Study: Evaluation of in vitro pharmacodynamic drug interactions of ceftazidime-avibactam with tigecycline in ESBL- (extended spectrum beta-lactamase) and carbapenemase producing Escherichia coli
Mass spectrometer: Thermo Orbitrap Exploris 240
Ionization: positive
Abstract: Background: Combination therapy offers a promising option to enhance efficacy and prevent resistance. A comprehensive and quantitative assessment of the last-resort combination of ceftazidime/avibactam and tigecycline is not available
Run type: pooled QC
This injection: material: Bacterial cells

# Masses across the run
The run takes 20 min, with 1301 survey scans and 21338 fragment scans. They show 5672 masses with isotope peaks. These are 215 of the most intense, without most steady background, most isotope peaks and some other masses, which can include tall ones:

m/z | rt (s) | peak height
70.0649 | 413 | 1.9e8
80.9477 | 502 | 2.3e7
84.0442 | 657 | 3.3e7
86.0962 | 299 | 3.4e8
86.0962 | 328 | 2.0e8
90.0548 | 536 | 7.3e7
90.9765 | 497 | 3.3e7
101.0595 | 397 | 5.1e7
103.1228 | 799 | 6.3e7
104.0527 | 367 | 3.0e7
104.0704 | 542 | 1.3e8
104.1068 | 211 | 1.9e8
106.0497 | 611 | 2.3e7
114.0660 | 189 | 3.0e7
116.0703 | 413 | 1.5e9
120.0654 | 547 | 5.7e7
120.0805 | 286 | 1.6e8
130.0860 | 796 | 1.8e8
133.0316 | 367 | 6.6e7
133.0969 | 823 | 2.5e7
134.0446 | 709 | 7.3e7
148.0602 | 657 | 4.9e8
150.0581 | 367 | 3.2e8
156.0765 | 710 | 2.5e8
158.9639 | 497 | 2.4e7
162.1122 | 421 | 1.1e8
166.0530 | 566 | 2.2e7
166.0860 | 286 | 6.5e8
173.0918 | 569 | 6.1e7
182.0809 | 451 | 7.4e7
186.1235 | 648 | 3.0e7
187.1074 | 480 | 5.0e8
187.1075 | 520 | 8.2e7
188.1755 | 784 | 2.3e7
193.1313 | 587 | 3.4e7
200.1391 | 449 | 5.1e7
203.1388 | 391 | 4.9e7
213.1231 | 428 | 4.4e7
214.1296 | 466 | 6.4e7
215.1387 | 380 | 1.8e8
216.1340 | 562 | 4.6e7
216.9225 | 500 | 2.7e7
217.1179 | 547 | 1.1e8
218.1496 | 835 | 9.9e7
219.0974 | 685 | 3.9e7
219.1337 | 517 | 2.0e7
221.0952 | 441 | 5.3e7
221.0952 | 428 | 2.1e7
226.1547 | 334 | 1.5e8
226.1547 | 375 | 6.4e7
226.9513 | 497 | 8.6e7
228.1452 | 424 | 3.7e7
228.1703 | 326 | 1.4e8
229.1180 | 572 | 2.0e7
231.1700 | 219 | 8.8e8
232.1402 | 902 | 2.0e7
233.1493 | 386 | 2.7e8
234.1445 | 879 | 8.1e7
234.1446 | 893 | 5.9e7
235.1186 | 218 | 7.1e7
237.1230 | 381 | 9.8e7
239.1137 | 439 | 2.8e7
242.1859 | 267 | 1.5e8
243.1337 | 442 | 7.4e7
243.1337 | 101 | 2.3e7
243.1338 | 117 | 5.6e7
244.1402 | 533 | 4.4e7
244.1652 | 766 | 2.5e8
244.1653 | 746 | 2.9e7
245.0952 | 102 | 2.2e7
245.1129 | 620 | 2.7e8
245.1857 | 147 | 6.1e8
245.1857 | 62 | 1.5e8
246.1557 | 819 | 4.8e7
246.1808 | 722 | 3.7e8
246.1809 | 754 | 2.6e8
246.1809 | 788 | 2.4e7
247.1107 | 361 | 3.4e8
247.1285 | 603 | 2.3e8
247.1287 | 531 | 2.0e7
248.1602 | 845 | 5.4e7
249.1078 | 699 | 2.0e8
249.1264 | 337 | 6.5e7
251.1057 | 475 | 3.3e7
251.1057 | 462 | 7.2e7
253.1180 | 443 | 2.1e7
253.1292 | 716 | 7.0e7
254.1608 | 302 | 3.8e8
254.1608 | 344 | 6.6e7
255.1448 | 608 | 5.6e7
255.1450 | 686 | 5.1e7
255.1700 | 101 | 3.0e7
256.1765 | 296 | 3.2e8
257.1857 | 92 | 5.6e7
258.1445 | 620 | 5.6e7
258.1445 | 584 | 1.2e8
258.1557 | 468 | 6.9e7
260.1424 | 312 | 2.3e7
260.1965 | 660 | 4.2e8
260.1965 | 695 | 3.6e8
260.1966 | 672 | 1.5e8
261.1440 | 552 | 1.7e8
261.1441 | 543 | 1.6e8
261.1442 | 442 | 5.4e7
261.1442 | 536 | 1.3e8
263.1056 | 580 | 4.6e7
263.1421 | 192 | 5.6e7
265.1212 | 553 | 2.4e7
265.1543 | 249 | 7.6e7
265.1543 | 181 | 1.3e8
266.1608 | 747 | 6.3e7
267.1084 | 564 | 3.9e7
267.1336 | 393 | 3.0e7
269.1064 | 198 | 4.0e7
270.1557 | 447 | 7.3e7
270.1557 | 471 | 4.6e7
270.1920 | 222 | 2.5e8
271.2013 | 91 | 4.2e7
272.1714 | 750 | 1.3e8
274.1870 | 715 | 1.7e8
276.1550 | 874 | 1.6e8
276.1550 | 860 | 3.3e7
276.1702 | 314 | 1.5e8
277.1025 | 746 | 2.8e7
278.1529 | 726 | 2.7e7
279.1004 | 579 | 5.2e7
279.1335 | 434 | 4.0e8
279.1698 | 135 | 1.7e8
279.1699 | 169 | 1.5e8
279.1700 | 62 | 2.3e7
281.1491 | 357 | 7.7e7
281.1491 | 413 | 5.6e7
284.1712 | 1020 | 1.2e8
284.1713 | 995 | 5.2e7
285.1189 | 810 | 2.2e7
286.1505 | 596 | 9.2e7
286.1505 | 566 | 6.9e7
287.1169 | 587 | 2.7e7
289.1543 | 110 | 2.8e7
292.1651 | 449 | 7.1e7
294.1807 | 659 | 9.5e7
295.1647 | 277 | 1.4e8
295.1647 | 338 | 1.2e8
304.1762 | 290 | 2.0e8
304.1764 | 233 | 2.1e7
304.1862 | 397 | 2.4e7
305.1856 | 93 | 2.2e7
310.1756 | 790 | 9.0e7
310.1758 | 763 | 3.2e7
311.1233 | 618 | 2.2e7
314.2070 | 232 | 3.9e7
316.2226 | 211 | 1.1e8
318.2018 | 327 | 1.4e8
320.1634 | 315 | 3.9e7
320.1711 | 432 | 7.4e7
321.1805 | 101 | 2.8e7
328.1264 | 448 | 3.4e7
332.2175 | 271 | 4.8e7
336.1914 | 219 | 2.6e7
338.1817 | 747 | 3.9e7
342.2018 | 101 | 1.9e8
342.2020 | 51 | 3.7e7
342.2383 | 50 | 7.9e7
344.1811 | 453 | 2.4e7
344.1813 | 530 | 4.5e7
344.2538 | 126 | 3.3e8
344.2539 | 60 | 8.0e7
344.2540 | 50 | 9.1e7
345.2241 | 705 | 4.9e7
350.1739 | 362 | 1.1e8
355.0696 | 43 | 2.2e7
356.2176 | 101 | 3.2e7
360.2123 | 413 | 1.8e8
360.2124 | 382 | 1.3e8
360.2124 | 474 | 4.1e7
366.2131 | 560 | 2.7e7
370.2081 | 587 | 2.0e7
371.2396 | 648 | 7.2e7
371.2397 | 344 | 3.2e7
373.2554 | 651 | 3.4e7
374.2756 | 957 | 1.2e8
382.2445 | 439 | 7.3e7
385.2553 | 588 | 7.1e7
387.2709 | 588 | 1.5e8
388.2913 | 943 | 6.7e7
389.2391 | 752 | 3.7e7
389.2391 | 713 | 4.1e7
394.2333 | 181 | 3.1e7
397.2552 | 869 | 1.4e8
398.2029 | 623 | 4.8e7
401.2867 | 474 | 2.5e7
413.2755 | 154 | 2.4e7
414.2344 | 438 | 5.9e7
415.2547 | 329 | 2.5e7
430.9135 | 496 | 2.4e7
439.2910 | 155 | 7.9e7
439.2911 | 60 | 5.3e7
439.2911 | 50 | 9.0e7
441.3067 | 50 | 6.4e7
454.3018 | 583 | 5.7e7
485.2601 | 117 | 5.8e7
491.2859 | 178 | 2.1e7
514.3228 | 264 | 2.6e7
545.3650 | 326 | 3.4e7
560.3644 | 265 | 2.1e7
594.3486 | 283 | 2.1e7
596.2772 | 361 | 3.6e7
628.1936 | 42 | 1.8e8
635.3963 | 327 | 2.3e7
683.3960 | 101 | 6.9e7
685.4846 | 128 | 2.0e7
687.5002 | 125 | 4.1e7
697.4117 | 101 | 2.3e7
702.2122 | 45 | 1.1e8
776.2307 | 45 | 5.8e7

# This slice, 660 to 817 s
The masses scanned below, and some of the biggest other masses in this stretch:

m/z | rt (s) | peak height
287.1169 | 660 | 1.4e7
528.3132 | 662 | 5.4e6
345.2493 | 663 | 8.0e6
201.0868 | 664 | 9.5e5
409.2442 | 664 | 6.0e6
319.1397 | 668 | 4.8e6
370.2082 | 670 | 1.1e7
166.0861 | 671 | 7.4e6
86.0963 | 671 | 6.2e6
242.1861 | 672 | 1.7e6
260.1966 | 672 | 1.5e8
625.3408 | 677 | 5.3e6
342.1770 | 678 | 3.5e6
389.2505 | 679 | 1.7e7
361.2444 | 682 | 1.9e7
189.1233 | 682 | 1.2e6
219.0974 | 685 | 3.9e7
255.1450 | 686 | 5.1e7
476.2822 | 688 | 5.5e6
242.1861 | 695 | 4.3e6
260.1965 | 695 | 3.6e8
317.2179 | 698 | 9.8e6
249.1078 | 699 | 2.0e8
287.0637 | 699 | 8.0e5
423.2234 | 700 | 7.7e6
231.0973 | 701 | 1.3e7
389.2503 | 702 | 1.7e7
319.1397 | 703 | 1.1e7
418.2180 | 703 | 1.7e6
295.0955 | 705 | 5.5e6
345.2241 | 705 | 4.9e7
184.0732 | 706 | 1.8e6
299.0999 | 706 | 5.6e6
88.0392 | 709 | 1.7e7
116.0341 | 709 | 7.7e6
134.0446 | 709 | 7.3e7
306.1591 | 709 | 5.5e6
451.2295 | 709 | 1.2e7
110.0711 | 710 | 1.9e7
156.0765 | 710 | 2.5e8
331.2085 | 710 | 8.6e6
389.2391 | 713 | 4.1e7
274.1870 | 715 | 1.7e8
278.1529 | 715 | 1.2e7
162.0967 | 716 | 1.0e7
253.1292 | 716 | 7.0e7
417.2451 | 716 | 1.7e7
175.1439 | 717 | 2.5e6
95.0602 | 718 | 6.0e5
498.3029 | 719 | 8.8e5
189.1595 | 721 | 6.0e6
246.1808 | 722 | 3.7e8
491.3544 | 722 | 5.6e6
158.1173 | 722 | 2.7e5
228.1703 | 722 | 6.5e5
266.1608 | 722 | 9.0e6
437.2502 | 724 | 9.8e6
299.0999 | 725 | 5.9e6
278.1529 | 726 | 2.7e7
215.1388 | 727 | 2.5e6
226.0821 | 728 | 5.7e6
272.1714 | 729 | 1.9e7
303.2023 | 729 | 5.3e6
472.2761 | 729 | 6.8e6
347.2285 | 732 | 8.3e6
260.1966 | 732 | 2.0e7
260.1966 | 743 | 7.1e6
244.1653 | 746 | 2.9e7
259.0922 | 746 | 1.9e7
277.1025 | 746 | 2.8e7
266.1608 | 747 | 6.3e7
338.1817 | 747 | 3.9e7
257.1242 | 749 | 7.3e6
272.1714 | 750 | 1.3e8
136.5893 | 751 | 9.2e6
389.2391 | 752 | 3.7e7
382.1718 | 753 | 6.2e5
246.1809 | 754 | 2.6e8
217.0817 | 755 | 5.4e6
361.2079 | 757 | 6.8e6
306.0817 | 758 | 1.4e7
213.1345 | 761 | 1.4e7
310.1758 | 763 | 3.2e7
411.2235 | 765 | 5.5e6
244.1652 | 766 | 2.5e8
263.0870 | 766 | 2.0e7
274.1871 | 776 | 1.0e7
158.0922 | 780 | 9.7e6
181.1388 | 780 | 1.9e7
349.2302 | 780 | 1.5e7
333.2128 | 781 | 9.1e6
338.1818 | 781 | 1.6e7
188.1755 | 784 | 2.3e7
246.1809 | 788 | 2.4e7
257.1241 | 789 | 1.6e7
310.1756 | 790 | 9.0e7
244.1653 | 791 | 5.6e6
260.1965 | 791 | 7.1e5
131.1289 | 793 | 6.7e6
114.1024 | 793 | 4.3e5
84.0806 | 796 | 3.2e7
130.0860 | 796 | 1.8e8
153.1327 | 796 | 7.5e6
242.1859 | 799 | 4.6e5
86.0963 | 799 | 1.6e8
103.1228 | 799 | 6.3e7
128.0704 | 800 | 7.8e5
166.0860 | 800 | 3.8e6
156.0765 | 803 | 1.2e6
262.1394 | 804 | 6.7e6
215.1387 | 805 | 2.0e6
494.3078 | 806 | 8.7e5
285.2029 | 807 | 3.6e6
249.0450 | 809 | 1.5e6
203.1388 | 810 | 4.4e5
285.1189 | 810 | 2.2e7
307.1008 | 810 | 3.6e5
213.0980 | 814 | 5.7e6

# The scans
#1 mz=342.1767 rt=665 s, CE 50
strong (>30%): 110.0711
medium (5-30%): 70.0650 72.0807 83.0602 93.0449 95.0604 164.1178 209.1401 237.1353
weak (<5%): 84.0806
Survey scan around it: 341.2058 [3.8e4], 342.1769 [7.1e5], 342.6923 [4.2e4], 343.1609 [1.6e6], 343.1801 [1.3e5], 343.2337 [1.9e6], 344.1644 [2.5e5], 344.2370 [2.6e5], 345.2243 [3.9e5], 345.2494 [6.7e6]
Likely formula C14H23N5O5 ([M+H]+, ion C14H24N5O5+). Confidence 1.00. Class: Polypeptides.
Peaks:
- 70.0650 = C4H8N+
- 72.0807 = C4H10N+
- 83.0602 = C4H7N2+
- 84.0806 = C5H10N+
- 93.0449 = C5H5N2+
- 95.0604 = C5H7N2+
- 110.0711 = C5H8N3+
- 164.1178 = C9H14N3+ (C5H10N2O5 lost)
- 209.1401 = C10H17N4O+ (C4H7NO4 lost)
Structure candidates for C14H23N5O5 [M+H]+, most likely first:
- CC(C)C(NC(=O)C(N)Cc1cnc[nH]1)C(=O)NC(CO)C(=O)O: 0.48
- something else: 0.52

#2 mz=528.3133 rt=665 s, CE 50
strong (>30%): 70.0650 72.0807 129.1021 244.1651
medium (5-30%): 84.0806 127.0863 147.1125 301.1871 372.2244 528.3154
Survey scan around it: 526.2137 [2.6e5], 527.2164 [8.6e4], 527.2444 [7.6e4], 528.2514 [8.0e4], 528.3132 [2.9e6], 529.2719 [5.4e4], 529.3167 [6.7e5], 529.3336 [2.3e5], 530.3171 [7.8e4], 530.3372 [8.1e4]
Likely formula C23H41N7O7 ([M+H]+, ion C23H42N7O7+). Confidence 0.99. Class: Polypeptides.
Peaks:
- 70.0650 = C4H8N+
- 72.0807 = C4H10N+
- 84.0806 = C5H10N+
- 127.0863 = C6H11N2O+
- 129.1021 = C6H13N2O+
- 147.1125 = C6H15N2O2+
- 244.1651 = C11H22N3O3+
- 301.1871 = C13H25N4O4+
- 372.2244 = C16H30N5O5+ (C7H12N2O2 lost)
- 528.3154 = C23H42N7O7+ (precursor)

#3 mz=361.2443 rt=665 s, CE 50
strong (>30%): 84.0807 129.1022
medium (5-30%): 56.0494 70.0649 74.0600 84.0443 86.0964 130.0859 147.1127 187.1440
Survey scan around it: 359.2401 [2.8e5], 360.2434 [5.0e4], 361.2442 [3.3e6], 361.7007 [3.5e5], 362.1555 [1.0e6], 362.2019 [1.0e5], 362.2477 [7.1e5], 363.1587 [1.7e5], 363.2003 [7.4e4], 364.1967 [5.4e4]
Likely formula C16H32N4O5 ([M+H]+, ion C16H33N4O5+). Confidence 1.00. Class: Polypeptides.
Peaks:
- 56.0494 = C3H6N+
- 70.0649 = C4H8N+
- 74.0600 = C3H8NO+
- 84.0443 = C4H6NO+
- 84.0807 = C5H10N+
- 86.0964 = C5H12N+
- 129.1022 = C6H13N2O+
- 130.0859 = C6H12NO2+
- 147.1127 = C6H15N2O2+
- 187.1440 = C9H19N2O2+ (C7H14N2O3 lost)
Structure candidates for C16H32N4O5 [M+H]+, most likely first:
- Thr-Lys-Leu, CC(C)CC(NC(=O)C(CCCCN)NC(=O)C(N)C(C)O)C(=O)O: 0.27
- Thr-Lys-Ile, CCC(C)C(NC(=O)C(CCCCN)NC(=O)C(N)C(C)O)C(=O)O: 0.05
- something else: 0.68

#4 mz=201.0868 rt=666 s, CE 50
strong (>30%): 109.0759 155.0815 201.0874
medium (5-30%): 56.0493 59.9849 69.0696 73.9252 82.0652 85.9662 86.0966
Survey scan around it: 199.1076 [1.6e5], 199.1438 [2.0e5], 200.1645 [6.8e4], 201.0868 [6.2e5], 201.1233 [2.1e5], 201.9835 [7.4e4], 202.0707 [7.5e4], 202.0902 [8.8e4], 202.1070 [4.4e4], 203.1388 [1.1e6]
Likely formula C8H12N2O4 ([M+H]+, ion C8H13N2O4+). Confidence 0.91. Class: Carboxylic acids and derivatives.
Peaks:
- 56.0493 = C3H6N+ (C5H7NO4 lost)
- 69.0696 = C5H9+ (C3H4N2O4 lost)
- 82.0652 = C5H8N+ (C3H5NO4 lost)
- 86.0966 = C5H12N+ (C3HNO4 lost)
- 109.0759 = C6H9N2+ (C2H4O4 lost)
- 155.0815 = C7H11N2O2+ (CH2O2 lost)
- 201.0874 = C8H13N2O4+ (precursor)

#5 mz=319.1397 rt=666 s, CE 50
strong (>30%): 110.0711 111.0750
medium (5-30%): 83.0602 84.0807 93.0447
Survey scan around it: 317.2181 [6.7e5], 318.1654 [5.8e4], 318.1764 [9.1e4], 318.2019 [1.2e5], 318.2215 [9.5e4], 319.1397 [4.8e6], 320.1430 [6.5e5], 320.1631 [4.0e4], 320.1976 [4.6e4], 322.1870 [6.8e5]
Likely formula C15H18N4O4 ([M+H]+, ion C15H19N4O4+). Confidence 0.98. Class: Carboxylic acids and derivatives.
Peaks:
- 83.0602 = C4H7N2+
- 84.0807 = C5H10N+
- 93.0447 = C5H5N2+
- 110.0711 = C5H8N3+
Structure candidates for C15H18N4O4 [M+H]+, most likely first:
- histidyltyrosine, NC(Cc1cnc[nH]1)C(=O)NC(Cc1ccc(O)cc1)C(=O)O: 0.43
- YH dipeptide, NC(Cc1ccc(O)cc1)C(=O)NC(Cc1cnc[nH]1)C(=O)O: 0.10
- something else: 0.47

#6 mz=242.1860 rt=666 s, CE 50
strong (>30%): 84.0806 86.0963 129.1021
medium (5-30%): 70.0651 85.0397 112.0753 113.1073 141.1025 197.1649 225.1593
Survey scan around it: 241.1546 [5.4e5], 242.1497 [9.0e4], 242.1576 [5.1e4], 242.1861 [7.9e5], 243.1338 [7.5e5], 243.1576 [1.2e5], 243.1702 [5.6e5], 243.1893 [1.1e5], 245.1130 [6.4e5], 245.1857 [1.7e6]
Likely formula C12H23N3O2 ([M+H]+, ion C12H24N3O2+). Confidence 0.77.
Peaks:
- 70.0651 = C4H8N+ (C8H16N2O2 lost)
- 84.0806 = C5H10N+ (C7H14N2O2 lost)
- 85.0397 = C3H5N2O+ (C9H19NO lost)
- 86.0963 = C5H12N+ (C7H12N2O2 lost)
- 112.0753 = C6H10NO+ (C6H14N2O lost)
- 113.1073 = C6H13N2+ (C6H11NO2 lost)
- 129.1021 = C6H13N2O+ (C6H11NO lost)
- 141.1025 = C7H13N2O+ (C5H11NO lost)
- 197.1649 = C11H21N2O+ (CH3NO lost)
- 225.1593 = C12H21N2O2+ (NH3 lost)
Structure candidates for C12H23N3O2 [M+H]+, most likely first:
- 3-(4-aminobutyl)-6-(2-methylpropyl)piperazine-2,5-dione, CC(C)CC1NC(=O)C(CCCCN)NC1=O: 0.24
- 3-(4-aminobutyl)-6-[(2S)-butan-2-yl]piperazine-2,5-dione, CCC(C)C1NC(=O)C(CCCCN)NC1=O (in silico): 0.04
- something else: 0.72

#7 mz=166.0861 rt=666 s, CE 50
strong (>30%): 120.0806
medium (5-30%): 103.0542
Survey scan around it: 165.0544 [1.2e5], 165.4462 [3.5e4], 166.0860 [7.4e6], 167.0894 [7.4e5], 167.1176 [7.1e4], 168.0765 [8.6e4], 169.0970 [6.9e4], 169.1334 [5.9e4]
Level 2: Phenylalanine | C9H11NO2 | [M+H]+ | C(N)(Cc1ccccc1)C(=O)O. Compound class: Organic acids and derivatives / Carboxylic acids and derivatives.
Peaks:
- 103.0542 = C8H7+ (CH5NO2 lost)
- 120.0806 = C8H10N+ (CH2O2 lost)

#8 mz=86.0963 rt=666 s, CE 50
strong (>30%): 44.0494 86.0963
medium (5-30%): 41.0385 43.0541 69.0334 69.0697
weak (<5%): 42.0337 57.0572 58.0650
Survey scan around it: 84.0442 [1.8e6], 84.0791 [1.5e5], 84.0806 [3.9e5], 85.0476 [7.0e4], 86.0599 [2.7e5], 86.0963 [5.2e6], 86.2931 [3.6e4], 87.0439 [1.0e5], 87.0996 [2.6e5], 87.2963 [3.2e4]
Composition C5H12N+; not identified further. May be an in-source fragment. Confidence 1.00.
Peaks:
- 41.0385 = C3H5+ (C2H7N lost)
- 42.0337 = C2H4N+ (C3H8 lost)
- 43.0541 = C3H7+ (C2H5N lost)
- 44.0494 = C2H6N+ (C3H6 lost)
- 58.0650 = C3H8N+ (C2H4 lost)
- 69.0697 = C5H9+ (NH3 lost)
- 86.0963 = C5H12N+ (precursor)

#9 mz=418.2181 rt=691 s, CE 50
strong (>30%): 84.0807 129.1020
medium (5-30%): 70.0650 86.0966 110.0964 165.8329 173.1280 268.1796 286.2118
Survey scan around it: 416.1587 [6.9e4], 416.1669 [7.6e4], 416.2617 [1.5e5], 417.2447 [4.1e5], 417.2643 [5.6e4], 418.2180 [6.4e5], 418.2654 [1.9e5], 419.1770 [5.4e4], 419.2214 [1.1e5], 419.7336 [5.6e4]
Formula only (level 4): C18H31N3O8, [M+H]+.
Peaks:
- 70.0650 = C4H8N+
- 84.0807 = C5H10N+
- 86.0966 = C5H12N+
- 110.0964 = C7H12N+
- 129.1020 = C6H13N2O+
- 173.1280 = C8H17N2O2+
- 268.1796 = C17H22N3+
- 286.2118 = C14H28N3O3+ (C4H4O5 lost)

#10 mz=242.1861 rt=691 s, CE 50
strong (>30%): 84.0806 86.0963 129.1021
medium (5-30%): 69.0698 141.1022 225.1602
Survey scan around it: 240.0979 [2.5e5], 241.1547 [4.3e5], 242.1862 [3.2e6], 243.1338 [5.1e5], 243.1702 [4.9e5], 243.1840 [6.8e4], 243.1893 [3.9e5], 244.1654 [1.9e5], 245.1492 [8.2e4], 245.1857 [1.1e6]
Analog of H-Lys-Leu-OH (CC(C)CC(NC(=O)C(N)CCCCN)C(=O)O); mass difference -18.0106, -H2O. Ion formula C12H24N3O2+. Likely change: water lost: an anhydro form, or an in-source dehydration ion of the same compound. The scaffold is a hypothesis.
Peaks:
- 84.0806 = C5H10N+ (C7H14N2O2 lost)
- 86.0963 = C5H12N+ (C7H12N2O2 lost)
- 129.1021 = C6H13N2O+ (C6H11NO lost)
- 225.1602 = C12H21N2O2+ (NH3 lost)

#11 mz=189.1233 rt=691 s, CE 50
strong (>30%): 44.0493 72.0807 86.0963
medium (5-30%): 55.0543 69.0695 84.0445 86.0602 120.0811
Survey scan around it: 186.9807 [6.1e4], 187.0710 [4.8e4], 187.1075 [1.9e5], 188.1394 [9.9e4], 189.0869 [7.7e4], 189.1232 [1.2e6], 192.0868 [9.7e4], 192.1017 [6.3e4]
Likely formula C8H16N2O3 ([M+H]+, ion C8H17N2O3+). Confidence 0.97. Class: Carboxylic acids and derivatives.
Peaks:
- 44.0493 = C2H6N+ (C6H11NO3 lost)
- 55.0543 = C4H7+ (C4H10N2O3 lost)
- 69.0695 = C5H9+ (C3H8N2O3 lost)
- 72.0807 = C4H10N+ (C4H7NO3 lost)
- 84.0445 = C4H6NO+ (C4H11NO2 lost)
- 86.0602 = C4H8NO+ (C4H9NO2 lost)
- 86.0963 = C5H12N+ (C3H5NO3 lost)

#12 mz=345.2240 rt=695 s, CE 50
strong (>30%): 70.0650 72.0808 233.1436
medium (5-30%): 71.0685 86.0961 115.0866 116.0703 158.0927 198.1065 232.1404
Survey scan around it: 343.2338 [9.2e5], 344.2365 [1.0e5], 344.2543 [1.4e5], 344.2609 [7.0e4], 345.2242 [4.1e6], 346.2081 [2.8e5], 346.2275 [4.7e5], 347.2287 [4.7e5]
Likely formula C14H28N6O4 ([M+H]+, ion C14H29N6O4+). A better scan would help confirm this. Confidence 0.93.
Peaks:
- 70.0650 = C4H8N+
- 72.0808 = C4H10N+
- 86.0961 = C5H12N+
- 115.0866 = C5H11N2O+
- 116.0703 = C5H10NO2+
- 158.0927 = C6H12N3O2+ (C8H17N3O2 lost)
- 232.1404 = C8H18N5O3+ (C6H11NO lost)

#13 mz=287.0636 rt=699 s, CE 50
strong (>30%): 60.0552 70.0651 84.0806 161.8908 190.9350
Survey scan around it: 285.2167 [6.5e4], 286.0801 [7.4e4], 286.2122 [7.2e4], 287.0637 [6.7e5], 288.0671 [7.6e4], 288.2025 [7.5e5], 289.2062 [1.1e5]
Likely formula C9H16N2O6 ([M+K]+, ion C9H16KN2O6+). Confidence 0.93. Class: Carboxylic acids and derivatives. This ion alone may not settle the call.
Peaks:
- 70.0651 = C4H8N+
- 84.0806 = C5H10N+

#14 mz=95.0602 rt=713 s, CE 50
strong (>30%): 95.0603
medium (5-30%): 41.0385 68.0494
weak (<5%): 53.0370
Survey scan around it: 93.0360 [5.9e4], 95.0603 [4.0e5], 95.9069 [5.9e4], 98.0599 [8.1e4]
Likely formula C5H6N2 ([M+H]+, ion C5H7N2+). Confidence 0.97.
Peaks:
- 41.0385 = C3H5+ (C2H2N2 lost)
- 68.0494 = C4H6N+ (HCN lost)
- 95.0603 = C5H7N2+ (precursor)
Structure candidates for C5H6N2 [M+H]+, most likely first:
- 2-methylpyrazine, Cc1cnccn1: 0.38
- 1-Vinylimidazole, C=Cn1ccnc1: 0.05
- something else: 0.57

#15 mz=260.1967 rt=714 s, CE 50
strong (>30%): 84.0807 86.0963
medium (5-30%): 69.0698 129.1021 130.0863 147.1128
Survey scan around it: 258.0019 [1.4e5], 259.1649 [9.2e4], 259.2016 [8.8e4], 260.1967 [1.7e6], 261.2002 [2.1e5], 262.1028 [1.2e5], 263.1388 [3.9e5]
[M+H]+, C12H25N3O3, CC(C)CC(NC(=O)C(N)CCCCN)C(=O)O, H-Lys-Leu-OH [level 2] The spectrum does not separate it from isoleucyl-lysine (CCC(C)C(N)C(=O)NC(CCCCN)C(=O)O). Compound class: Carboxylic acids and derivatives.
Peaks:
- 84.0807 = C5H10N+ (C7H16N2O3 lost)
- 86.0963 = C5H12N+ (C7H14N2O3 lost)
- 129.1021 = C6H13N2O+ (C6H13NO2 lost)
- 130.0863 = C6H12NO2+ (C6H14N2O lost)
- 147.1128 = C6H15N2O2+ (C6H11NO lost)

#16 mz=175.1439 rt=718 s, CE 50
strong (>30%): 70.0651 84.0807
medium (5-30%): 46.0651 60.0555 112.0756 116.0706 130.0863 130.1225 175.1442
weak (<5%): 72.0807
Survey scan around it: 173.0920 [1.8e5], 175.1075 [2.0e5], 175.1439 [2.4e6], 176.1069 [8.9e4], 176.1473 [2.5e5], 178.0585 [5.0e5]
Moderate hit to N6,N6-Dimethyllysine, CN(C)CCCCC(N)C(=O)O; C8H18N2O2 as [M+H]+. The formula is firmer than the structure. Compound class: Organic acids and derivatives > Carboxylic acids and derivatives.
Peaks:
- 46.0651 = C2H8N+ (C6H11NO2 lost)
- 84.0807 = C5H10N+ (C3H9NO2 lost)
- 130.0863 = C6H12NO2+ (C2H7N lost)
- 130.1225 = C7H16NO+ (CH3NO lost)
- 175.1442 = C8H19N2O2+ (precursor)

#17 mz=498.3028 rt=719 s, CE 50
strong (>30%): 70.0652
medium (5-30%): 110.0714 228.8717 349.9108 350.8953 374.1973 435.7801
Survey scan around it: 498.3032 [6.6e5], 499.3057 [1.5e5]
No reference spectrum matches. Formula: undetermined. Fragments with one fitting formula: 110.0714 C5H8N3+, 70.0652 C4H8N+.

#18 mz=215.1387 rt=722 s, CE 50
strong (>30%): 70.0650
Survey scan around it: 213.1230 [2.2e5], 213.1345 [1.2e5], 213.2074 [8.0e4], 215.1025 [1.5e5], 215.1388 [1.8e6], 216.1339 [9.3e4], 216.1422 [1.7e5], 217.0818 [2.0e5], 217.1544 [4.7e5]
Composition C10H19N2O3+; not identified further. Confidence 1.00. Class: Carboxylic acids and derivatives. May be an in-source fragment.
Peaks:
- 70.0650 = C4H8N+ (C6H11NO3 lost)

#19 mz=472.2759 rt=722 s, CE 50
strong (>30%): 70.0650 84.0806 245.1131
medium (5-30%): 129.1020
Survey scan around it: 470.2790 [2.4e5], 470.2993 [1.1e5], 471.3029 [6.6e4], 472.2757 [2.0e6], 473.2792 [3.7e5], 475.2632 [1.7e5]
Composition C21H38N5O7+; not identified further. Confidence 1.00.
Peaks:
- 70.0650 = C4H8N+
- 84.0806 = C5H10N+
- 129.1020 = C6H13N2O+
- 245.1131 = C10H17N2O5+

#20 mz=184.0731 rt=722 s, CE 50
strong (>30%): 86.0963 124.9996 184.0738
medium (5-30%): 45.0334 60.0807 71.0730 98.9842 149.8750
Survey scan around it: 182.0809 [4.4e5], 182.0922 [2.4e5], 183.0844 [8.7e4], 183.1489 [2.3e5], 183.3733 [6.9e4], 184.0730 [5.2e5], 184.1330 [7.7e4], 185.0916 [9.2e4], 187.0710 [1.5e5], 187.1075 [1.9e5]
Composition C5H15NO4P+; not identified further. Confidence 1.00.
Peaks:
- 45.0334 = C2H5O+ (C3H10NO3P lost)
- 60.0807 = C3H10N+ (C2H5O4P lost)
- 86.0963 = C5H12N+ (H3PO4 lost)
- 98.9842 = H4O4P+ (C5H11N lost)
- 124.9996 = C2H6O4P+ (C3H9N lost)
- 184.0738 = C5H15NO4P+ (precursor)

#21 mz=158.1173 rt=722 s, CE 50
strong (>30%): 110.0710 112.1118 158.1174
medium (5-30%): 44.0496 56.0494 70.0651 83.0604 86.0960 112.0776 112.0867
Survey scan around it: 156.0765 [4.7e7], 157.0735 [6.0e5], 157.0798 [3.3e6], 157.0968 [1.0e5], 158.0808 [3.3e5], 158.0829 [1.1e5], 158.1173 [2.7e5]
Likely formula C8H15NO2 ([M+H]+, ion C8H16NO2+). Confidence 0.94. Class: Carboxylic acids and derivatives.
Peaks:
- 44.0496 = C2H6N+ (C6H10O2 lost)
- 56.0494 = C3H6N+ (C5H10O2 lost)
- 70.0651 = C4H8N+ (C4H8O2 lost)
- 86.0960 = C5H12N+ (C3H4O2 lost)
- 112.1118 = C7H14N+ (CH2O2 lost)
- 158.1174 = C8H16NO2+ (precursor)

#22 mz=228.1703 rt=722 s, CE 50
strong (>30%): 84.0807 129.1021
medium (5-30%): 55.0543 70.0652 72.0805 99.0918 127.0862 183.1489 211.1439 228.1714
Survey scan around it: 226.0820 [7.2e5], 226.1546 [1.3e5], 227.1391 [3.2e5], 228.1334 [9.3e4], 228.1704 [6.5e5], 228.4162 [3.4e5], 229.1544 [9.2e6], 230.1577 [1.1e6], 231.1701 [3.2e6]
Composition C11H22N3O2+; not identified further. Confidence 0.98. Class: Carboxylic acids and derivatives.
Peaks:
- 55.0543 = C4H7+ (C7H15N3O2 lost)
- 70.0652 = C4H8N+ (C7H14N2O2 lost)
- 72.0805 = C4H10N+ (C7H12N2O2 lost)
- 84.0807 = C5H10N+ (C6H12N2O2 lost)
- 99.0918 = C5H11N2+ (C6H11NO2 lost)
- 127.0862 = C6H11N2O+ (C5H11NO lost)
- 129.1021 = C6H13N2O+ (C5H9NO lost)
- 183.1489 = C10H19N2O+ (CH3NO lost)
- 211.1439 = C11H19N2O2+ (NH3 lost)
- 228.1714 = C11H22N3O2+ (precursor)

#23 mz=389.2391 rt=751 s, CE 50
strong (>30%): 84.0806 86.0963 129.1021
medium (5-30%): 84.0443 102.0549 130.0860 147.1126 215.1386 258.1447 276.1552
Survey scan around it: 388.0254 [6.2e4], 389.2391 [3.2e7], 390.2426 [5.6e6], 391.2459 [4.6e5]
Likely formula C17H32N4O6 ([M+H]+, ion C17H33N4O6+). Confidence 0.95. Class: Polypeptides.
Peaks:
- 84.0443 = C4H6NO+
- 84.0806 = C5H10N+
- 86.0963 = C5H12N+
- 102.0549 = C4H8NO2+
- 129.1021 = C6H13N2O+
- 130.0860 = C6H12NO2+
- 147.1126 = C6H15N2O2+
- 215.1386 = C10H19N2O3+ (C7H14N2O3 lost)
- 258.1447 = C11H20N3O4+ (C6H13NO2 lost)
- 276.1552 = C11H22N3O5+ (C6H11NO lost)
Structure candidates for C17H32N4O6 [M+H]+, most likely first:
- Lys-Ile-Glu, CCC(C)C(NC(=O)C(N)CCCCN)C(=O)NC(CCC(=O)O)C(=O)O: 0.30
- Lys-Leu-Glu, CC(C)CC(NC(=O)C(N)CCCCN)C(=O)NC(CCC(=O)O)C(=O)O: 0.11
- something else: 0.59

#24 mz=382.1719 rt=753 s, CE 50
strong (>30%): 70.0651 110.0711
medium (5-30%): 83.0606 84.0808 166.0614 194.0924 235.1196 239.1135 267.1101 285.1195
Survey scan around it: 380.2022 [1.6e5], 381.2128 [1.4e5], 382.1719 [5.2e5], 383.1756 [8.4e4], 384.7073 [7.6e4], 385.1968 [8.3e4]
Composition C16H24N5O6+; not identified further. Confidence 1.00. Class: Polypeptides.
Peaks:
- 70.0651 = C4H8N+
- 83.0606 = C4H7N2+
- 84.0808 = C5H10N+
- 110.0711 = C5H8N3+
- 166.0614 = C7H8N3O2+
- 194.0924 = C9H12N3O2+ (C7H12N2O4 lost)
- 235.1196 = C11H15N4O2+ (C5H9NO4 lost)
- 239.1135 = C10H15N4O3+ (C6H9NO3 lost)
- 285.1195 = C11H17N4O5+ (C5H7NO lost)

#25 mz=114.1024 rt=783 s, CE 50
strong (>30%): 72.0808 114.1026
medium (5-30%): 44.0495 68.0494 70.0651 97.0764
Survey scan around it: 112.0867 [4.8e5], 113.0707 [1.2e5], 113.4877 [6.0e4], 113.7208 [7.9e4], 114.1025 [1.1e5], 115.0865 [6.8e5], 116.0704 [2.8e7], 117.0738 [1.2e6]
Likely formula C5H11N3 ([M+H]+, ion C5H12N3+). Confidence 0.80.
Peaks:
- 44.0495 = C2H6N+ (C3H6N2 lost)
- 68.0494 = C4H6N+ (CH6N2 lost)
- 70.0651 = C4H8N+ (CH4N2 lost)
- 72.0808 = C4H10N+ (CH2N2 lost)
- 97.0764 = C5H9N2+ (NH3 lost)
- 114.1026 = C5H12N3+ (precursor)
Structure candidates for C5H11N3 [M+H]+, most likely first:
- 2-(4,5-dihydro-1H-imidazol-4-yl)ethan-1-amine, NCCC1CN=CN1: 0.10
- something else: 0.90

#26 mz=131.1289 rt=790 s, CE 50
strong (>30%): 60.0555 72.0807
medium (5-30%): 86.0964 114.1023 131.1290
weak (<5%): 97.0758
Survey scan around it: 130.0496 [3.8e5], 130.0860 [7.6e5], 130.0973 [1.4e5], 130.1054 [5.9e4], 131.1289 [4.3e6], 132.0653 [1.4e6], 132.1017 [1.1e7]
Best structure, with high confidence: Agmatine, N=C(N)NCCCCN (C5H14N4, [M+H]+). Confidence 0.94. Class: Organonitrogen compounds.
Peaks:
- 72.0807 = C4H10N+ (piece *CCCCN)
- 114.1023 = C5H12N3+ (NH3 lost)
- 131.1290 = C5H15N4+ (precursor)
Structure candidates for C5H14N4 [M+H]+, most likely first:
- Agmatine, N=C(N)NCCCCN: 0.94
- something else: 0.06

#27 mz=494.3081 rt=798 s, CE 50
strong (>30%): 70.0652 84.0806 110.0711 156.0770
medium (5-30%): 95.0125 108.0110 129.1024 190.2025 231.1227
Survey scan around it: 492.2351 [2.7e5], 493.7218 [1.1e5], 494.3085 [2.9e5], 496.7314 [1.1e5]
Composition C23H40N7O5+; not identified further. Confidence 1.00. Class: Polypeptides.
Peaks:
- 70.0652 = C4H8N+
- 84.0806 = C5H10N+
- 95.0125 = C5H3O2+
- 110.0711 = C5H8N3+
- 129.1024 = C6H13N2O+
- 156.0770 = C6H10N3O2+
- 190.2025 = C8H24N5+
- 231.1227 = C11H19O5+

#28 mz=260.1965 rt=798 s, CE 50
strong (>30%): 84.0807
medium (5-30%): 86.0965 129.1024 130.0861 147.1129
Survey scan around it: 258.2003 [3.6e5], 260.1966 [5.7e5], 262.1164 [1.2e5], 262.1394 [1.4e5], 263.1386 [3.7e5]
Putatively H-Lys-Leu-OH (C12H25N3O3, [M+H]+): CC(C)CC(NC(=O)C(N)CCCCN)C(=O)O Ambiguous: Lysyl-Isoleucine (CCC(C)C(NC(=O)C(N)CCCCN)C(=O)O) fits too. Class: Organic acids and derivatives / Carboxylic acids and derivatives.
Peaks:
- 84.0807 = C5H10N+ (C7H16N2O3 lost)
- 86.0965 = C5H12N+ (C7H14N2O3 lost)
- 129.1024 = C6H13N2O+ (C6H13NO2 lost)
- 130.0861 = C6H12NO2+ (C6H14N2O lost)
- 147.1129 = C6H15N2O2+ (C6H11NO lost)

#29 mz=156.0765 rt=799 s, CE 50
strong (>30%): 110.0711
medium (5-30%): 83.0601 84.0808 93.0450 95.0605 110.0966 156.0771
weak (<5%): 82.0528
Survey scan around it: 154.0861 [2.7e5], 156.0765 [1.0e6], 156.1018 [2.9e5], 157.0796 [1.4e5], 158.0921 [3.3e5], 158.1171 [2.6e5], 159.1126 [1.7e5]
[M+H]+ of histidine (C6H9N3O2); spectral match. NC(Cc1cnc[nH]1)C(=O)O. Class: Carboxylic acids and derivatives.
Peaks:
- 83.0601 = C4H7N2+ (piece *Cc1cnc[nH]1)
- 93.0450 = C5H5N2+ (CH5NO2 lost)
- 95.0605 = C5H7N2+ (CH3NO2 lost)
- 110.0711 = C5H8N3+ histidine immonium
- 156.0771 = C6H10N3O2+ (precursor)

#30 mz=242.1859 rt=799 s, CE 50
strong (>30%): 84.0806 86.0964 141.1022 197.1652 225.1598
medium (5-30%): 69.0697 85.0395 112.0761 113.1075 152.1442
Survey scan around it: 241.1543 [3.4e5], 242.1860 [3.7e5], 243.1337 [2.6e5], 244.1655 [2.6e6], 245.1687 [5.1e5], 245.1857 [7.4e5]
Likely formula C12H23N3O2 ([M+H]+, ion C12H24N3O2+). Confidence 0.74.
Peaks:
- 69.0697 = C5H9+ (C7H15N3O2 lost)
- 84.0806 = C5H10N+ (C7H14N2O2 lost)
- 85.0395 = C3H5N2O+ (C9H19NO lost)
- 86.0964 = C5H12N+ (C7H12N2O2 lost)
- 112.0761 = C6H10NO+ (C6H14N2O lost)
- 113.1075 = C6H13N2+ (C6H11NO2 lost)
- 141.1022 = C7H13N2O+ (C5H11NO lost)
- 152.1442 = C10H18N+ (C2H6N2O2 lost)
- 197.1652 = C11H21N2O+ (CH3NO lost)
- 225.1598 = C12H21N2O2+ (NH3 lost)
Structure candidates for C12H23N3O2 [M+H]+, most likely first:
- 3-(4-aminobutyl)-6-(2-methylpropyl)piperazine-2,5-dione, CC(C)CC1NC(=O)C(CCCCN)NC1=O: 0.34
- 3-(4-aminobutyl)-6-[(2S)-butan-2-yl]piperazine-2,5-dione, CCC(C)C1NC(=O)C(CCCCN)NC1=O (in silico): 0.12
- something else: 0.54

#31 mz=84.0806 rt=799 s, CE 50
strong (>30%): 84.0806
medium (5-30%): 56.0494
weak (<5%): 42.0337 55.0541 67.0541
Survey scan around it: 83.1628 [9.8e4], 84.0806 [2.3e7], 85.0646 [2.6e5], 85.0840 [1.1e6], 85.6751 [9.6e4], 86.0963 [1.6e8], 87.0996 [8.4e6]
Composition C5H10N+; not identified further. Confidence 1.00.
Peaks:
- 42.0337 = C2H4N+ (C3H6 lost)
- 55.0541 = C4H7+ (CH3N lost)
- 56.0494 = C3H6N+ (C2H4 lost)
- 67.0541 = C5H7+ (NH3 lost)
- 84.0806 = C5H10N+ (precursor)
Structure candidates, most likely first:
- Prolinol, OCC1CCCN1 as [M+H-H2O]+: 0.14
- piperidin-3-ol, OC1CCCNC1 as [M+H-H2O]+: 0.10
- Tetrahydropyridine, C1=CNCCC1 as [M+H]+: 0.05
- something else: 0.71

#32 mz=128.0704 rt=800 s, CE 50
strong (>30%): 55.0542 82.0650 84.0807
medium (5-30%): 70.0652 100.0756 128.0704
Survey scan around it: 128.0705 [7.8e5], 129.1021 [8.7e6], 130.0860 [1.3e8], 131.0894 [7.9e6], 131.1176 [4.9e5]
Composition C6H10NO2+; not identified further. Confidence 1.00.
Peaks:
- 55.0542 = C4H7+ (C2H3NO2 lost)
- 70.0652 = C4H8N+ (C2H2O2 lost)
- 82.0650 = C5H8N+ (CH2O2 lost)
- 84.0807 = C5H10N+ (CO2 lost)
- 100.0756 = C5H10NO+ (CO lost)
- 128.0704 = C6H10NO2+ (precursor)

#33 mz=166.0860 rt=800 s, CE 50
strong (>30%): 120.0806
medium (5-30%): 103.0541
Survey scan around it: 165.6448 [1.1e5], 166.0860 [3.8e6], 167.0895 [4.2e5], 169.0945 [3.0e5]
C9H11NO2, seen as [M+H]+. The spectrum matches Phenylalanine, O=C(O)C(N)Cc1ccccc1 (MSI level 2). Belongs to Carboxylic acids and derivatives.
Peaks:
- 103.0541 = C8H7+ (CH5NO2 lost)
- 120.0806 = C8H10N+ (CH2O2 lost)

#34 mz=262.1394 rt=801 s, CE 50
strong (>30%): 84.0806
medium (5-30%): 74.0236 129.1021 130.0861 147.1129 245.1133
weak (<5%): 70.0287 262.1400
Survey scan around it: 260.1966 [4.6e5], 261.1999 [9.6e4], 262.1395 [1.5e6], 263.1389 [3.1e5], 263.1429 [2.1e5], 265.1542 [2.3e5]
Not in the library, but it fragments like Lysyl-serine (NCCCCC(N)C(=O)NC(CO)C(=O)O) offset by +27.9949 = +CO. Ion C10H20N3O5+, neutral C10H19N3O5. Treat the relationship as a lead only.
Peaks:
- 84.0806 = C5H10N+ (C5H10N2O5 lost)
- 129.1021 = C6H13N2O+ (C4H7NO4 lost)
- 130.0861 = C6H12NO2+ (C4H8N2O3 lost)
- 147.1129 = C6H15N2O2+ (C4H5NO3 lost)
- 245.1133 = C10H17N2O5+ (NH3 lost)
- 262.1400 = C10H20N3O5+ (precursor)

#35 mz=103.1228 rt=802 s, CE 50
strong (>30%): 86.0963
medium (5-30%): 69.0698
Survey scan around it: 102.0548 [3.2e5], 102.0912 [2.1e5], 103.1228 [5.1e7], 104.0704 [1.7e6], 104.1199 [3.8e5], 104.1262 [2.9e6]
Best structure, with high confidence: Cadaverine, NCCCCCN (C5H14N2, [M+H]+). Confidence 0.91. Class: Organonitrogen compounds.
Peaks:
- 86.0963 = C5H12N+ (NH3 lost)
Structure candidates for C5H14N2 [M+H]+, most likely first:
- Cadaverine, NCCCCCN: 0.91
- something else: 0.09

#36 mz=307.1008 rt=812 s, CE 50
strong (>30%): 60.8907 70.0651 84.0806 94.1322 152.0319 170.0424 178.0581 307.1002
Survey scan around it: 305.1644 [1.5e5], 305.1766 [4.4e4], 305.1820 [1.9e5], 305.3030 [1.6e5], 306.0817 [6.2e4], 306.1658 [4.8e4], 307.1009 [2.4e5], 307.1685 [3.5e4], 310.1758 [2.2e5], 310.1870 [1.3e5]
Likely formula C11H16N4O5 ([M+Na]+, ion C11H16N4NaO5+). Confidence 0.92. Class: Carboxylic acids and derivatives. This ion alone may not settle the call.
Peaks:
- 70.0651 = C4H8N+
- 84.0806 = C5H10N+
- 152.0319 = C5H7NNaO3+ (C6H9N3O2 lost)
- 170.0424 = C5H9NNaO4+ (C6H7N3O lost)
- 178.0581 = C6H9N3NaO2+ (C5H7NO3 lost)
- 307.1002 = C11H16N4NaO5+ (precursor)

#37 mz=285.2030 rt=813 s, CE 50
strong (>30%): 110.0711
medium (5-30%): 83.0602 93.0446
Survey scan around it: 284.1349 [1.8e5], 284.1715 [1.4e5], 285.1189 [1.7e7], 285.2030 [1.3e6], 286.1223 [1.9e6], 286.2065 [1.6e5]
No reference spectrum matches. Ranked ion formulas (unconfirmed): C12H25N6O2+ 0.58. Top candidate: [M+H]+ of C12H24N6O2. Under C12H25N6O2+: fragment formulas: 110.0711 C5H8N3+, 93.0446 C5H5N2+, 83.0602 C4H7N2+. The spectrum may be mixed.

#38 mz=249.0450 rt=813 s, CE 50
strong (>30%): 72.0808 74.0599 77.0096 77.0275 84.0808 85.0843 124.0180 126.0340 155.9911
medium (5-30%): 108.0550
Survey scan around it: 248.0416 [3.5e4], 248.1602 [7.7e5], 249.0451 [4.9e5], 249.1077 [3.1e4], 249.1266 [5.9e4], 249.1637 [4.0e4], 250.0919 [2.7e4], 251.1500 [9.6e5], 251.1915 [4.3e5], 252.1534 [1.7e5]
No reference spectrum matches. Formula: undetermined. Fragments with one fitting formula: 108.0550 C5H6N3+.

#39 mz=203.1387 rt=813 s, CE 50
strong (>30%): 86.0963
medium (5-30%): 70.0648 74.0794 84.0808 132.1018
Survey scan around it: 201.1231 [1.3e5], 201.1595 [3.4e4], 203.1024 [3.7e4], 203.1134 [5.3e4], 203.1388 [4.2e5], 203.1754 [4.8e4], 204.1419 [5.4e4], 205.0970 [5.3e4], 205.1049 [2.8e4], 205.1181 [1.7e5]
Likely formula C9H18N2O3 ([M+H]+, ion C9H19N2O3+). Confidence 0.82. Class: Carboxylic acids and derivatives.
Peaks:
- 70.0648 = C4H8N+ (C5H11NO3 lost)
- 84.0808 = C5H10N+ (C4H9NO3 lost)
- 86.0963 = C5H12N+ (C4H7NO3 lost)
- 132.1018 = C6H14NO2+ (C3H5NO lost)
Structure candidates for C9H18N2O3 [M+H]+, most likely first:
- Ala-Ile, CCC(C)C(NC(=O)C(C)N)C(=O)O: 0.29
- Ala-Leu, CC(C)CC(NC(=O)C(C)N)C(=O)O: 0.03
- something else: 0.68

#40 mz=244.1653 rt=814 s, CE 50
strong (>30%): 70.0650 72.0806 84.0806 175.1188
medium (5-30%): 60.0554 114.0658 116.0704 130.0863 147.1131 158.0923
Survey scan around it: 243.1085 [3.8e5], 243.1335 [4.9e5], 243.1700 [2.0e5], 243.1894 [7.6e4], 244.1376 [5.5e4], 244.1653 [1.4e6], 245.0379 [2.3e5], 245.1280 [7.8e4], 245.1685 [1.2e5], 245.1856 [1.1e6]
Likely formula C11H21N3O3 ([M+H]+, ion C11H22N3O3+). Confidence 0.88. Class: Carboxylic acids and derivatives.
Peaks:
- 70.0650 = C4H8N+ (C7H14N2O3 lost)
- 72.0806 = C4H10N+ (C7H12N2O3 lost)
- 84.0806 = C5H10N+ (C6H12N2O3 lost)
- 114.0658 = C4H8N3O+ (C7H14O2 lost)
- 116.0704 = C5H10NO2+ (C6H12N2O lost)
- 130.0863 = C6H12NO2+ (C5H10N2O lost)
- 147.1131 = C6H15N2O2+ (C5H7NO lost)
- 158.0923 = C6H12N3O2+ (C5H10O lost)

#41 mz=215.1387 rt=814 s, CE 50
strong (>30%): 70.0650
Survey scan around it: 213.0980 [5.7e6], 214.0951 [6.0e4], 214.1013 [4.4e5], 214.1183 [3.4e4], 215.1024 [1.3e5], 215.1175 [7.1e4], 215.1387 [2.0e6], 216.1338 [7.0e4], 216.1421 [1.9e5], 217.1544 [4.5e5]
Likely H-Pro-Val-OH, CC(C)C(NC(=O)C1CCCN1)C(=O)O or a close isomer (C10H18N2O3, [M+H]+). Confidence 0.78. Class: Carboxylic acids and derivatives.
Peaks:
- 70.0650 = C4H8N+ (C6H11NO3 lost)

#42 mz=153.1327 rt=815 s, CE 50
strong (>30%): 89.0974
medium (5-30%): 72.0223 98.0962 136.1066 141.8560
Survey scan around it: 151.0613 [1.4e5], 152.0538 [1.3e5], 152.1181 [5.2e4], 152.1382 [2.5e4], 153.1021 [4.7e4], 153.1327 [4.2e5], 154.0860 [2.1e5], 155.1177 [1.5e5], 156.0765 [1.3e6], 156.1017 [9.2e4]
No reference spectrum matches. Formula: undetermined. Precursor loses NH3 to 136.1066.

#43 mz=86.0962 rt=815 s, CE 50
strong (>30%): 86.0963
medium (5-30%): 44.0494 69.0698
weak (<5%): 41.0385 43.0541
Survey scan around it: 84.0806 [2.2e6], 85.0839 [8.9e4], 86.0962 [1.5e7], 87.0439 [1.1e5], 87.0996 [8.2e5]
This mass peaks at the same time as that of scan 35, and the two masses fit one molecule, C5H14N2, as [M+H]+ there and [M+H-NH3]+ here. That would make the ion C5H12N+.
Peaks:
- 41.0385 = C3H5+ (C2H7N lost)
- 43.0541 = C3H7+ (C2H5N lost)
- 44.0494 = C2H6N+ (C3H6 lost)
- 69.0698 = C5H9+ (NH3 lost)
- 86.0963 = C5H12N+ (precursor)
Structure candidates for C5H11N [M+H]+, most likely first:
- pentan-2-imine, CCCC(C)=N: 0.14
- 2-methylbutan-1-imine, CCC(C)C=N: 0.03
- something else: 0.83

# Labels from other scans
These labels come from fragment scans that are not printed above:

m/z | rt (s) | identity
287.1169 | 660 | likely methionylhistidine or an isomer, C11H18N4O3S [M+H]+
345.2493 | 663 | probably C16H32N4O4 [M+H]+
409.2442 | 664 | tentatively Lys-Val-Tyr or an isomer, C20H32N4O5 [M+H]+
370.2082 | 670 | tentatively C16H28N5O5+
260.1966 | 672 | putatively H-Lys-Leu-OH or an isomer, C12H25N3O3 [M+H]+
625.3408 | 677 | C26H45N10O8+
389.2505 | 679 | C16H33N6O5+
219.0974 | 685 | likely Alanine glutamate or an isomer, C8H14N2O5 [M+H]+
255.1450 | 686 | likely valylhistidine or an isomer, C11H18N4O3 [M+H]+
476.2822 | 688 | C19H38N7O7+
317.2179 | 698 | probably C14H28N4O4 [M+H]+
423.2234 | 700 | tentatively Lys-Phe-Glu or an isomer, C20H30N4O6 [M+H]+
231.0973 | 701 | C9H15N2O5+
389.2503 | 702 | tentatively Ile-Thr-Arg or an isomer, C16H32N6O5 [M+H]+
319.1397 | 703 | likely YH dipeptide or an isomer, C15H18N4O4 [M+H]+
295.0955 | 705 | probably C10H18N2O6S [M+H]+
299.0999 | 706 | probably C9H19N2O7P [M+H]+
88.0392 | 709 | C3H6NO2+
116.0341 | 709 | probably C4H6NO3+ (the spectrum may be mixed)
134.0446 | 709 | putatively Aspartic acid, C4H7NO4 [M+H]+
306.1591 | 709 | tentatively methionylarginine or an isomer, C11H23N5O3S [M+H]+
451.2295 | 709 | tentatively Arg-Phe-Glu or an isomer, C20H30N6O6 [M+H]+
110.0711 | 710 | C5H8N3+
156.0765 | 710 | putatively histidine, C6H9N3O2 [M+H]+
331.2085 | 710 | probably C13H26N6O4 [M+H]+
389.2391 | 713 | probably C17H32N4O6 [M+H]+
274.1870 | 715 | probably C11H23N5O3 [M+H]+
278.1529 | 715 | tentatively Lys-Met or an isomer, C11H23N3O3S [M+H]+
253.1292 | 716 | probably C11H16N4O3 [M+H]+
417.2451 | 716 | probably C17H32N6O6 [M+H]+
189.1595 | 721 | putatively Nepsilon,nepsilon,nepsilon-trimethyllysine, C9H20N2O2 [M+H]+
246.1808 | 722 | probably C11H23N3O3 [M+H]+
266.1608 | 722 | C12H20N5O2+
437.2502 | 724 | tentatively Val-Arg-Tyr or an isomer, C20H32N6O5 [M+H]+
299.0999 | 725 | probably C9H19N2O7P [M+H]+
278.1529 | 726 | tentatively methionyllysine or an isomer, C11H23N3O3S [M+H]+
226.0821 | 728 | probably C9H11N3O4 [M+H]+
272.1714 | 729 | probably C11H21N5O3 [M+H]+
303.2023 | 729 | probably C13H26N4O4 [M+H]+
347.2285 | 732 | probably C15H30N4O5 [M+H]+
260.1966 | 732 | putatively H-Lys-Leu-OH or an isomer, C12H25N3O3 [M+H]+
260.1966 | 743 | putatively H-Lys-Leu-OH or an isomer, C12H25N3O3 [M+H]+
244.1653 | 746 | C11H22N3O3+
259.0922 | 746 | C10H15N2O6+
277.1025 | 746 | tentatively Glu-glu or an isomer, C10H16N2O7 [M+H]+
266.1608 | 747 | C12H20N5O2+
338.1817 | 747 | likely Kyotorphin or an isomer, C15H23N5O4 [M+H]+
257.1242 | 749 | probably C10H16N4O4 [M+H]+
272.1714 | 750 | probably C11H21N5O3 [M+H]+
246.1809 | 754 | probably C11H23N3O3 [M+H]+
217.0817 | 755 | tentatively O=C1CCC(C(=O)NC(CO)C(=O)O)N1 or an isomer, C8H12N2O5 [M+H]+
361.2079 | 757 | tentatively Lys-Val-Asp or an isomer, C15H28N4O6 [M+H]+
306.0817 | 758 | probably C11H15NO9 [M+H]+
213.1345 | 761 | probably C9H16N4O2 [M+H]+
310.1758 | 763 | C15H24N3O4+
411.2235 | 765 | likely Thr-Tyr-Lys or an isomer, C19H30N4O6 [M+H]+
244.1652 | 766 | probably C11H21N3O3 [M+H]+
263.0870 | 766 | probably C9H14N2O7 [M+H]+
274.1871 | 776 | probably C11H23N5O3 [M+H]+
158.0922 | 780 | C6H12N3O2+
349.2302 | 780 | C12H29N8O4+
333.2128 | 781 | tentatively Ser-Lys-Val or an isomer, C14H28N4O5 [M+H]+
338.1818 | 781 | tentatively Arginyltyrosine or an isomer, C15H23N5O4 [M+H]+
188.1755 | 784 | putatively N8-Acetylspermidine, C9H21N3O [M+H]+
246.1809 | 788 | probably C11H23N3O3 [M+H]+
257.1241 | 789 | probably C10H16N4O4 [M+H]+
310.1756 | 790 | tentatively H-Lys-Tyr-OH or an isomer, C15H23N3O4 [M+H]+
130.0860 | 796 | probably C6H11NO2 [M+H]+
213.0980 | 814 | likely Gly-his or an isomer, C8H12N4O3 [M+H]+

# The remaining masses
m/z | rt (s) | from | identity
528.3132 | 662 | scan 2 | probably C23H41N7O7 [M+H]+
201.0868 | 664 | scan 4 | probably C8H12N2O4 [M+H]+
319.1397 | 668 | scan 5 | probably C15H18N4O4 [M+H]+
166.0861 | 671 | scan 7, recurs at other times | putatively Phenylalanine, C9H11NO2 [M+H]+ (perhaps background, or a peak's tail)
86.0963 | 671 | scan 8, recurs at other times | C5H12N+ (perhaps background, or a peak's tail)
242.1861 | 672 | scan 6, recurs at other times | probably C12H23N3O2 [M+H]+ (perhaps background, or a peak's tail)
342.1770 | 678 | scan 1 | probably C14H23N5O5 [M+H]+
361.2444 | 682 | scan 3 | probably C16H32N4O5 [M+H]+
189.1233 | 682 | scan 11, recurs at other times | probably C8H16N2O3 [M+H]+ (perhaps background, or a peak's tail)
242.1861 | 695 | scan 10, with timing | probably [M+H-H2O]+ of the molecule that gives 260.1965 (putatively H-Lys-Leu-OH or an isomer)
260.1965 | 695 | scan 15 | putatively H-Lys-Leu-OH or an isomer, C12H25N3O3 [M+H]+
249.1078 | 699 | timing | probably [M+H]+ of the molecule that gives 287.0637 (C9H16N2O6)
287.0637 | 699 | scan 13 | probably C9H16N2O6 [M+K]+
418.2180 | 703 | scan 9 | probably C18H31N3O8 [M+H]+
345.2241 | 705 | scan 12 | probably C14H28N6O4 [M+H]+
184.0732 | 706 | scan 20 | C5H15NO4P+
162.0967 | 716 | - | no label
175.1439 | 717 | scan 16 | tentatively N6,N6-Dimethyllysine or an isomer, C8H18N2O2 [M+H]+
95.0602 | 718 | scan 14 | probably C5H6N2 [M+H]+
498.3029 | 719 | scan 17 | no label
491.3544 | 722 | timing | probably [2M+H]+ of the molecule that gives 246.1808 (C11H23N3O3)
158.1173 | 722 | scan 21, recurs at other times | probably C8H15NO2 [M+H]+ (perhaps background, or a peak's tail)
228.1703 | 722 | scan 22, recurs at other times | C11H22N3O2+ (perhaps background, or a peak's tail)
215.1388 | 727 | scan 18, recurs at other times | C10H19N2O3+ (perhaps background, or a peak's tail)
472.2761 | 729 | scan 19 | C21H38N5O7+
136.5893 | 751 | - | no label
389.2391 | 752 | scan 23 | probably C17H32N4O6 [M+H]+
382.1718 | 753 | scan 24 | C16H24N5O6+
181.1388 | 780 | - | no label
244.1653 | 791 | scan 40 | probably C11H21N3O3 [M+H]+
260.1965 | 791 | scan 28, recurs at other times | putatively H-Lys-Leu-OH or an isomer, C12H25N3O3 [M+H]+ (perhaps background, or a peak's tail)
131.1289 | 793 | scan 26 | Agmatine, C5H14N4 [M+H]+
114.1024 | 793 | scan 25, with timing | probably [M+H-NH3]+ of the molecule that gives 131.1289 (Agmatine)
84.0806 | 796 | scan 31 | C5H10N+
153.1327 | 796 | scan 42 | no label
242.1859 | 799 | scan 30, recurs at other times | probably C12H23N3O2 [M+H]+ (perhaps background, or a peak's tail)
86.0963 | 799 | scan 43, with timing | probably [M+H-NH3]+ of the molecule that gives 103.1228 (Cadaverine)
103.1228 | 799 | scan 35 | Cadaverine, C5H14N2 [M+H]+
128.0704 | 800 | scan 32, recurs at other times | C6H10NO2+ (perhaps background, or a peak's tail)
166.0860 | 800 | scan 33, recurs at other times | putatively Phenylalanine, C9H11NO2 [M+H]+ (perhaps background, or a peak's tail)
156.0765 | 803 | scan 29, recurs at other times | putatively histidine, C6H9N3O2 [M+H]+ (perhaps background, or a peak's tail)
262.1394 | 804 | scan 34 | C10H20N3O5+
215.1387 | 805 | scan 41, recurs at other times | likely H-Pro-Val-OH or an isomer, C10H18N2O3 [M+H]+ (perhaps background, or a peak's tail)
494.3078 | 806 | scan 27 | C23H40N7O5+
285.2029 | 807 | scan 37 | no label
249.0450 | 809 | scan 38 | no label
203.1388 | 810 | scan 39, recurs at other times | probably C9H18N2O3 [M+H]+ (perhaps background, or a peak's tail)
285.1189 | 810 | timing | probably [M+H]+ of the molecule that gives 307.1008 (C11H16N4O5)
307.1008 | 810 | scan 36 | probably C11H16N4O5 [M+Na]+

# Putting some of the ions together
- At 695 s, 2 masses probably come from one molecule, putatively H-Lys-Leu-OH or an isomer (C12H25N3O3): 260.1965 [M+H]+ and 242.1861 [M+H-H2O]+.
- At 699 s, 2 masses probably come from one molecule, C9H16N2O6: 287.0637 [M+K]+ and 249.1078 [M+H]+.
- At 722 s, 2 masses probably come from one molecule, C11H23N3O3: 246.1808 [M+H]+ and 491.3544 [2M+H]+.
- At 793 s, 2 masses probably come from one molecule, Agmatine (C5H14N4): 131.1289 [M+H]+ and 114.1024 [M+H-NH3]+.
- At 799 s, 2 masses probably come from one molecule, Cadaverine (C5H14N2): 103.1228 [M+H]+ and 86.0963 [M+H-NH3]+.
- At 810 s, 2 masses probably come from one molecule, C11H16N4O5: 307.1008 [M+Na]+ and 285.1189 [M+H]+.